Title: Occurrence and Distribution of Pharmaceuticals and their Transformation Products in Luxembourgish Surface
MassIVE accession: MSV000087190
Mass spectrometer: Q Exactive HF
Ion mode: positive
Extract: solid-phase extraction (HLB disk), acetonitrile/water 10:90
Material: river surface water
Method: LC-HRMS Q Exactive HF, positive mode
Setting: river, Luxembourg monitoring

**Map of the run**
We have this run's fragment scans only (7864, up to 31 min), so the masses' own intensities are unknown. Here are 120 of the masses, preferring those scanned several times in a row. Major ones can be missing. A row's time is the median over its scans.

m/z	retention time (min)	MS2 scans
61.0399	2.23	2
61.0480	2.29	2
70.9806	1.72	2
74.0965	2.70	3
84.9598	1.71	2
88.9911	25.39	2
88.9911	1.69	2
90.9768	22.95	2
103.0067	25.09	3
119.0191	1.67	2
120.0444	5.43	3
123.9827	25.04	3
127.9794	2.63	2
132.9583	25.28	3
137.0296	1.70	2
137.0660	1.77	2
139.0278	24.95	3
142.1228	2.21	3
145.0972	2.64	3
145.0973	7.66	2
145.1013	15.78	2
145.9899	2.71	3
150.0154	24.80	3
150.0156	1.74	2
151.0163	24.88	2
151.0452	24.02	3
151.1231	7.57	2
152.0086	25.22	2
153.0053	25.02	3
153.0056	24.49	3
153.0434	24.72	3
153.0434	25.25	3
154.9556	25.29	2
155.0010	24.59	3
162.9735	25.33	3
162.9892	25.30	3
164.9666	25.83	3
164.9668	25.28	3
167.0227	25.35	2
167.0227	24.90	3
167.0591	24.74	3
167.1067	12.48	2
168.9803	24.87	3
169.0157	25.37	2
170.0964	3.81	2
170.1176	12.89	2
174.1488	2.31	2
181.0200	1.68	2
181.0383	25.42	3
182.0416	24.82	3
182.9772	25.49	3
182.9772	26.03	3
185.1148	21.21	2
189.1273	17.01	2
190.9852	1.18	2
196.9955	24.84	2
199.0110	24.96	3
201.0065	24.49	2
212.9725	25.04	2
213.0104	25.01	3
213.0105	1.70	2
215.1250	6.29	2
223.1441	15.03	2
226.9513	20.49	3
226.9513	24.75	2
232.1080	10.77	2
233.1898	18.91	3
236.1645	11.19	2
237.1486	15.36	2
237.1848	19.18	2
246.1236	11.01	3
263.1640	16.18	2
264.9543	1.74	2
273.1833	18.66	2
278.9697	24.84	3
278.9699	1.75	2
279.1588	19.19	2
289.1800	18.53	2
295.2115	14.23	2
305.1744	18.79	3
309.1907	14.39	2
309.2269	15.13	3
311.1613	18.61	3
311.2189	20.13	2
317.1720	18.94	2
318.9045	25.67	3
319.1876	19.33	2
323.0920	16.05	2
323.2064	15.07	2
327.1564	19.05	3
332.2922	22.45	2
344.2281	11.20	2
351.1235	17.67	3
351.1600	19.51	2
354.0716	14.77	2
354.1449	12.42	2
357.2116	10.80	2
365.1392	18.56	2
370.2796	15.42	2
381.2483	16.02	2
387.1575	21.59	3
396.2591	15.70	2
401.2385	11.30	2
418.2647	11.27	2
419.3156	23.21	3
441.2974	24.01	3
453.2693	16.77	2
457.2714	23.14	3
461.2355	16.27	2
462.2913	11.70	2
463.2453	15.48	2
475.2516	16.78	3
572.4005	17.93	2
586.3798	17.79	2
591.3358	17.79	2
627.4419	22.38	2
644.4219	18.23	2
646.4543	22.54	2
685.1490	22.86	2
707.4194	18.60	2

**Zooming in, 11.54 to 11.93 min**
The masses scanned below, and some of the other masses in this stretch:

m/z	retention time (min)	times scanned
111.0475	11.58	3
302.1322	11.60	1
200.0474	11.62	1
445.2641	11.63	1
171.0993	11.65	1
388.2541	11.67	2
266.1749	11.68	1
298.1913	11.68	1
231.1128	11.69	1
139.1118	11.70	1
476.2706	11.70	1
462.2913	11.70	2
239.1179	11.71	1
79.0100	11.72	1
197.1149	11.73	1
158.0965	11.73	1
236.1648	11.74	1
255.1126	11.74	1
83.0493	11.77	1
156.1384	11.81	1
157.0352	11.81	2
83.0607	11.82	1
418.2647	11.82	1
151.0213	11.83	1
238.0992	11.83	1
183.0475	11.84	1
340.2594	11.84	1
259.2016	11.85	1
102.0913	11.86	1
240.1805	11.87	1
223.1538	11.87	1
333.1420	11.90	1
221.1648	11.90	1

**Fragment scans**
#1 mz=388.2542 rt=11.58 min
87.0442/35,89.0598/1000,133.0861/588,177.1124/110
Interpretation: [M+NH4]+ of C16H34O9; best candidate, uncertain: Octaethylene glycol, OCCOCCOCCOCCOCCOCCOCCOCCO. (p = 0.69). Likely class: Organooxygen compounds.
Ranked candidates for C16H34O9 [M+NH4]+: 0.69 Octaethylene glycol, OCCOCCOCCOCCOCCOCCOCCOCCO | 0.31 something else
Peak assignments: 177.1124 = C8H17O4+ | 133.0861 = C6H13O3+ | 89.0598 = C4H9O2+

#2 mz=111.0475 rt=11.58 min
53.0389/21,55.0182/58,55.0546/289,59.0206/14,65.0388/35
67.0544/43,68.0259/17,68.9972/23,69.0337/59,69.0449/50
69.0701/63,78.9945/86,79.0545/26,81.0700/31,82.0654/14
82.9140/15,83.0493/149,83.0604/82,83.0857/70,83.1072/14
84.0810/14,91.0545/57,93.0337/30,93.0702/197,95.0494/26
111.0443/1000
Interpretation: Formula: undetermined. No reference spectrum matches.

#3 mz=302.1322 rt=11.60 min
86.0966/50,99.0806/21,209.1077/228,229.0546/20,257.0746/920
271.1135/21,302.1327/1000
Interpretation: Tentatively CN(C)CCCN1c2ccccc2S(=O)c2cccnc21 or a related isomer (C16H19N3OS, [M+H]+). (p = 0.52). Likely class: Thioethers.
Ranked candidates for C16H19N3OS [M+H]+: 0.41 CN(C)CCCN1c2ccccc2S(=O)c2cccnc21 | 0.04 CN(C)CCCN1c2ccccc2S(=O)c2cnccc21 (in silico) | 0.55 something else
Peak assignments: 302.1327 = C16H20N3OS+ precursor | 257.0746 = C14H13N2OS+ loss of C2H7N | 209.1077 = C14H13N2+ loss of C2H7NOS | 86.0966 = C5H12N+

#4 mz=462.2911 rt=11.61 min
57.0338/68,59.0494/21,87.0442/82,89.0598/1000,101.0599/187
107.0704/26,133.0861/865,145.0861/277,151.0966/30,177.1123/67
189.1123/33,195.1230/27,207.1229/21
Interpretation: Likely formula C19H40O11 ([M+NH4]+, ion C19H44NO11+). (p = 0.99). Likely class: Glycerolipids.
Ranked candidates for C19H40O11 [M+NH4]+: 0.06 OCCOCCOCCOCCOCC(O)COCCOCCOCCOCCO (in silico) | 0.05 OCCOCCOCCOCCOCCOCC(O)COCCOCCOCCO (in silico) | 0.89 something else
Peak assignments: 177.1123 = C8H17O4+ | 145.0861 = C7H13O3+ | 133.0861 = C6H13O3+ | 101.0599 = C5H9O2+ | 89.0598 = C4H9O2+ | 87.0442 = C4H7O2+ | 57.0338 = C3H5O+

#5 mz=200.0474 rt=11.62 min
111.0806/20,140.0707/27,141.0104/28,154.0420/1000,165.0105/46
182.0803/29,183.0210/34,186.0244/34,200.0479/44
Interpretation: C9H10ClNO2, seen as [M+H]+. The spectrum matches Fenclonine, NC(Cc1ccc(Cl)cc1)C(=O)O (MSI level 2). (Carboxylic acids and derivatives).
Peak assignments: 200.0479 = C9H11ClNO2+ precursor | 183.0210 = C9H8ClO2+ loss of NH3 | 165.0105 = C9H6ClO+ loss of H2O + NH3 | 154.0420 = C8H9ClN+ loss of CH2O2 | 141.0104 = C7H6ClO+ loss of C2H5NO

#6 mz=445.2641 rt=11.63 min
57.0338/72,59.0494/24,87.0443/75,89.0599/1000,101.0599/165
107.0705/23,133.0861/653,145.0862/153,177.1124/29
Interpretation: Comes out with scan 4, and the two masses fit one molecule, C19H40O11, as [M+NH4]+ there and [M+H]+ here. So this ion is probably C19H41O11+.
Peak assignments: 145.0862 = C7H13O3+ | 133.0861 = C6H13O3+ | 101.0599 = C5H9O2+ | 89.0599 = C4H9O2+ | 87.0443 = C4H7O2+ | 57.0338 = C3H5O+

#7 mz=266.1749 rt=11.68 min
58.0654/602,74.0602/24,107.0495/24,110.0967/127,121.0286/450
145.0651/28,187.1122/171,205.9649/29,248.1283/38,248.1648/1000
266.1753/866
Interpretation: Composition C15H24NO3+; not identified further. (p = 1.00).
Peak assignments: 266.1753 = C15H24NO3+ precursor | 248.1648 = C15H22NO2+ loss of H2O | 187.1122 = C13H15O+ | 121.0286 = C7H5O2+ | 110.0967 = C7H12N+ | 58.0654 = C3H8N+

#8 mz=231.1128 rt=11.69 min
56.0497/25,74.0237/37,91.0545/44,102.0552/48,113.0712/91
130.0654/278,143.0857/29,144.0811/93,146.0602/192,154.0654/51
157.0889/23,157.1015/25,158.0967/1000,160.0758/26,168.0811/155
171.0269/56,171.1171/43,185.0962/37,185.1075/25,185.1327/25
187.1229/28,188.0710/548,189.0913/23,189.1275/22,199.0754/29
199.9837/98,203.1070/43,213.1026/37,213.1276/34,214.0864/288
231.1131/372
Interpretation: [M+H]+, C13H14N2O2, c12c([nH]c3ccccc13)C(C)NC(C(=O)O)C2, Tetrahydroharman-3-carboxylic acid [level 2]. Class: Alkaloids and derivatives > Harmala alkaloids.
Peak assignments: 231.1131 = C13H15N2O2+ precursor | 214.0864 = C13H12NO2+ loss of NH3 | 188.0710 = C11H10NO2+ loss of C2H5N | 187.1229 = C12H15N2+ loss of CO2 | 185.1075 = C12H13N2+ loss of CH2O2 | 168.0811 = C12H10N+ loss of CH5NO2 | 158.0967 = C11H12N+ loss of C2H3NO2 | 154.0654 = C11H8N+ loss of C2H7NO2 | 146.0602 = C9H8NO+ loss of C4H7NO | 144.0811 = C10H10N+ loss of C3H5NO2 | 130.0654 = C9H8N+ indolylmethyl (quinolinium) | 102.0552 = C4H8NO2+ | 74.0237 = C2H4NO2+ | 56.0497 = C3H6N+

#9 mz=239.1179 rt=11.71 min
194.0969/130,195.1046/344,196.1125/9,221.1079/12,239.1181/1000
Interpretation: Composition C15H15N2O+; not identified further. (p = 1.00).
Peak assignments: 239.1181 = C15H15N2O+ precursor | 195.1046 = C14H13N+• | 194.0969 = C14H12N+ loss of CH3NO

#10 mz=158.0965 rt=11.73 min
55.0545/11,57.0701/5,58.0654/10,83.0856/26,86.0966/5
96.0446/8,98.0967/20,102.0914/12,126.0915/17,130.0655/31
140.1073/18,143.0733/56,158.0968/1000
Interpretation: Composition C11H12N+; not identified further. Possibly formed in the source. (p = 0.92).
Peak assignments: 158.0968 = C11H12N+ precursor | 143.0733 = C10H9N+• | 130.0655 = C9H8N+ loss of C2H4 | 58.0654 = C3H8N+ | 55.0545 = C4H7+

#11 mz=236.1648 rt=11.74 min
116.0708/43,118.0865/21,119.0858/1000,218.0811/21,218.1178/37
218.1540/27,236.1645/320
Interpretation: Composition C14H22NO2+; not identified further. (p = 0.95).
Peak assignments: 236.1645 = C14H22NO2+ precursor | 119.0858 = C9H11+ | 116.0708 = C5H10NO2+

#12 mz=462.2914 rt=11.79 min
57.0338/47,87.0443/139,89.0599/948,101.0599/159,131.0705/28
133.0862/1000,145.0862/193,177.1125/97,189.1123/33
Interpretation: Likely formula C19H40O11 ([M+NH4]+, ion C19H44NO11+). (p = 0.99). Likely class: Glycerolipids.
Ranked candidates for C19H40O11 [M+NH4]+: 0.06 OCCOCCOCCOCCOCC(O)COCCOCCOCCOCCO (in silico) | 0.05 OCCOCCOCCOCCOCCOCC(O)COCCOCCOCCO (in silico) | 0.89 something else
Peak assignments: 177.1125 = C8H17O4+ | 145.0862 = C7H13O3+ | 133.0862 = C6H13O3+ | 101.0599 = C5H9O2+ | 89.0599 = C4H9O2+ | 87.0443 = C4H7O2+ | 57.0338 = C3H5O+

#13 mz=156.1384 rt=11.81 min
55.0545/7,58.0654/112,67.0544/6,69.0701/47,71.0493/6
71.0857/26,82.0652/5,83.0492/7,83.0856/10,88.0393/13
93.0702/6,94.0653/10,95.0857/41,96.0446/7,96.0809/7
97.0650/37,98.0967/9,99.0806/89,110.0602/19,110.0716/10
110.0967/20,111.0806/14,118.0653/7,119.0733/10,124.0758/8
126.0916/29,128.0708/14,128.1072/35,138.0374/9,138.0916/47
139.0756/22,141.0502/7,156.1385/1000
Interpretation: Composition C9H18NO+; not identified further. (p = 1.00).
Peak assignments: 156.1385 = C9H18NO+ precursor | 128.1072 = C7H14NO+ loss of C2H4 | 126.0916 = C7H12NO+ loss of C2H6 | 111.0806 = C7H11O+ loss of C2H7N | 110.0967 = C7H12N+ loss of C2H6O | 99.0806 = C6H11O+ loss of C3H7N | 98.0967 = C6H12N+ loss of C3H6O | 97.0650 = C6H9O+ loss of C3H9N | 96.0809 = C6H10N+ loss of C3H8O | 95.0857 = C7H11+ loss of C2H7NO | 94.0653 = C6H8N+ | 93.0702 = C7H9+ | 83.0856 = C6H11+ loss of C3H7NO | 83.0492 = C5H7O+ loss of C4H11N | 82.0652 = C5H8N+ loss of C4H10O | 71.0857 = C5H11+ loss of C4H7NO | 71.0493 = C4H7O+ loss of C5H11N | 69.0701 = C5H9+ loss of C4H9NO | 67.0544 = C5H7+ loss of C4H11NO | 58.0654 = C3H8N+ loss of C6H10O | 55.0545 = C4H7+

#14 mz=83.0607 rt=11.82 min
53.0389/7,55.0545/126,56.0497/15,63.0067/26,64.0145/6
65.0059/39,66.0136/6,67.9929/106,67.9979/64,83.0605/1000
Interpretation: Likely formula C4H6N2 ([M+H]+, ion C4H7N2+).

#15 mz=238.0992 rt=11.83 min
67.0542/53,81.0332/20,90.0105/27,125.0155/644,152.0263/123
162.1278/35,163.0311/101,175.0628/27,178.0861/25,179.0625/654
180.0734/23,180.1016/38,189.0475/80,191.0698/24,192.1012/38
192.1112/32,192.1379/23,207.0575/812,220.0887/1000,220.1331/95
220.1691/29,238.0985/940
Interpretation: [M+H]+ of C13H16ClNO: Ketamine, CNC1(c2ccccc2Cl)CCCCC1=O. (p = 0.92). Likely class: Benzene and substituted derivatives.
Ranked candidates for C13H16ClNO [M+H]+: 0.92 Ketamine, CNC1(c2ccccc2Cl)CCCCC1=O | 0.08 something else
Peak assignments: 238.0985 = C13H17ClNO+ precursor | 220.0887 = C13H15ClN+ loss of H2O | 207.0575 = C12H12ClO+ loss of CH5N | 189.0475 = C12H10Cl+ | 179.0625 = C11H12Cl+ loss of C2H5NO | 163.0311 = C10H8Cl+ loss of C3H9NO | 152.0263 = C8H7ClN+ loss of C5H10O | 125.0155 = C7H6Cl+ chlorobenzyl | 67.0542 = C5H7+

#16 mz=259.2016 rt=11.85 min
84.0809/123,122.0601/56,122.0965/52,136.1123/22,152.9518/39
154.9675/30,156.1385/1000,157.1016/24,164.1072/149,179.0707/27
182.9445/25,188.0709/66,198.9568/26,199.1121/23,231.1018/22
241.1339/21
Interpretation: Likely formula C13H26N2O3 ([M+H]+, ion C13H27N2O3+). (p = 0.81). Likely class: Carboxylic acids and derivatives.
Peak assignments: 164.1072 = C10H14NO+ | 156.1385 = C9H18NO+ | 122.0965 = C8H12N+ | 122.0601 = C7H8NO+ | 84.0809 = C5H10N+

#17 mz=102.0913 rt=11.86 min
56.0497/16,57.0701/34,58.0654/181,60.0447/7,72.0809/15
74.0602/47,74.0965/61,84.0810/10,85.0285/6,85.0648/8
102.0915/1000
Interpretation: Composition C5H12NO+; not identified further. (p = 1.00).
Peak assignments: 102.0915 = C5H12NO+ precursor | 85.0648 = C5H9O+ loss of NH3 | 84.0810 = C5H10N+ loss of H2O | 74.0965 = C4H12N+ loss of CO | 74.0602 = C3H8NO+ loss of C2H4 | 72.0809 = C4H10N+ loss of CH2O | 58.0654 = C3H8N+ loss of C2H4O | 57.0701 = C4H9+ loss of CH3NO | 56.0497 = C3H6N+ loss of C2H6O

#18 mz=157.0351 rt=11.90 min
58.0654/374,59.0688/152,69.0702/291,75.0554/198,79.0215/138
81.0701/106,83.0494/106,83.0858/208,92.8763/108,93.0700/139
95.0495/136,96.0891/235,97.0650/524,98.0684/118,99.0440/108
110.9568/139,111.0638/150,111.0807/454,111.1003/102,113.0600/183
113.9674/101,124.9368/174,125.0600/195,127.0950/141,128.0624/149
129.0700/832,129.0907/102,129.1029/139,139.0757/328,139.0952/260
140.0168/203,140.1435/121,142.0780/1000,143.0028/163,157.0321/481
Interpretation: Small ions: 99.0440 C5H7O2+. Formula: undetermined. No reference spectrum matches.

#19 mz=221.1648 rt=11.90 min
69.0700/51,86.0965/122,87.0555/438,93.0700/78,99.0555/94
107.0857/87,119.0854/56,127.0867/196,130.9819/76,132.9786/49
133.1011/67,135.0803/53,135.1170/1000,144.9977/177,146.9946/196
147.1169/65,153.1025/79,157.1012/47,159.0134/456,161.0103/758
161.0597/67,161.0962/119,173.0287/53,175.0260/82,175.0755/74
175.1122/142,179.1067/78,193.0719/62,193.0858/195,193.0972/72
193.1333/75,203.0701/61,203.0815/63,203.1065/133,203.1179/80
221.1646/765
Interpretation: Likely formula C13H20N2O ([M+H]+, ion C13H21N2O+). (p = 0.76).
Peak assignments: 221.1646 = C13H21N2O+ precursor | 193.1333 = C11H17N2O+ loss of C2H4 | 175.1122 = C12H15O+ loss of CH6N2 | 161.0962 = C11H13O+ loss of C2H8N2 | 157.1012 = C12H13+ | 153.1025 = C8H13N2O+ loss of C5H8 | 147.1169 = C11H15+ loss of C2H6N2O | 135.1170 = C10H15+ loss of C3H6N2O | 135.0803 = C9H11O+ loss of C4H10N2 | 133.1011 = C10H13+ loss of C3H8N2O | 127.0867 = C6H11N2O+ loss of C7H10 | 119.0854 = C9H11+ | 107.0857 = C8H11+ | 99.0555 = C4H7N2O+ | 93.0700 = C7H9+ | 87.0555 = C3H7N2O+ | 86.0965 = C5H12N+ | 69.0700 = C5H9+

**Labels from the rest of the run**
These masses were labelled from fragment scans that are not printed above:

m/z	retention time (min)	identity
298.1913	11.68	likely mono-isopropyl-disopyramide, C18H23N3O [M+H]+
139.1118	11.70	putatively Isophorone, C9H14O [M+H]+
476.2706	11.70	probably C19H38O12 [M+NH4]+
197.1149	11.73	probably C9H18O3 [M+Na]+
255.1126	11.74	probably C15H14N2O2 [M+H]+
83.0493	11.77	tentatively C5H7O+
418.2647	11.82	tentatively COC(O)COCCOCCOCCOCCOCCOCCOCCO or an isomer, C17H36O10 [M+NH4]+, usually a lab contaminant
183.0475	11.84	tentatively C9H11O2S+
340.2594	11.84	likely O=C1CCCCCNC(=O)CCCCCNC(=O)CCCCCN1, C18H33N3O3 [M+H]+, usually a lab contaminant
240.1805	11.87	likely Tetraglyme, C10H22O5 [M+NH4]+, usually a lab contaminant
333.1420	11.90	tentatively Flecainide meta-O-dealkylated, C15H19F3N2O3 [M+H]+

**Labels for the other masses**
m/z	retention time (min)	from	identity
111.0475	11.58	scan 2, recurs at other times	unknown (perhaps background, or a peak's tail)
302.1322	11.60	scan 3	tentatively CN(C)CCCN1c2ccccc2S(=O)c2cccnc21 or an isomer, C16H19N3OS [M+H]+
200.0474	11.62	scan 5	putatively Fenclonine, C9H10ClNO2 [M+H]+, often an added standard
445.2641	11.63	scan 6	probably C19H40O11 [M+H]+, in a PEG-type series, so probably a contaminant
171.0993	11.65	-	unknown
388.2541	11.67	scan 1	tentatively Octaethylene glycol, C16H34O9 [M+NH4]+, usually a lab contaminant
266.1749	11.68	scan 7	C15H24NO3+
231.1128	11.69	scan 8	putatively Tetrahydroharman-3-carboxylic acid, C13H14N2O2 [M+H]+
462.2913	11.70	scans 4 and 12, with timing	probably [M+NH4]+ of the molecule that gives 445.2641 (C19H40O11), in a PEG-type series, so probably a contaminant
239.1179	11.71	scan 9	C15H15N2O+
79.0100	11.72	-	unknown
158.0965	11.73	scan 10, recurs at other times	C11H12N+ (perhaps background, or a peak's tail)
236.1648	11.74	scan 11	C14H22NO2+
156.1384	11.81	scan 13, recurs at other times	C9H18NO+ (perhaps background, or a peak's tail)
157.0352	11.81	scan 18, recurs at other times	unknown (perhaps background, or a peak's tail)
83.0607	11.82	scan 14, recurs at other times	probably C4H6N2 [M+H]+ (perhaps background, or a peak's tail)
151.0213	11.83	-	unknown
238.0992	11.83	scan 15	Ketamine, C13H16ClNO [M+H]+
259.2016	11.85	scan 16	probably C13H26N2O3 [M+H]+
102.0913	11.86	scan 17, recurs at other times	C5H12NO+ (perhaps background, or a peak's tail)
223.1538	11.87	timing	probably [M+H]+ of the molecule that gives 240.1805 (likely Tetraglyme), usually a lab contaminant
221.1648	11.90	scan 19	probably C13H20N2O [M+H]+

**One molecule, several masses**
- At 11.63 min, 2 masses probably come from one molecule, C19H40O11, in a PEG-type series, so probably a contaminant: 445.2641 [M+H]+ and 462.2913 [M+NH4]+.
- At 11.87 min, 2 masses probably come from one molecule, likely Tetraglyme (C10H22O5), usually a lab contaminant: 240.1805 [M+NH4]+ and 223.1538 [M+H]+.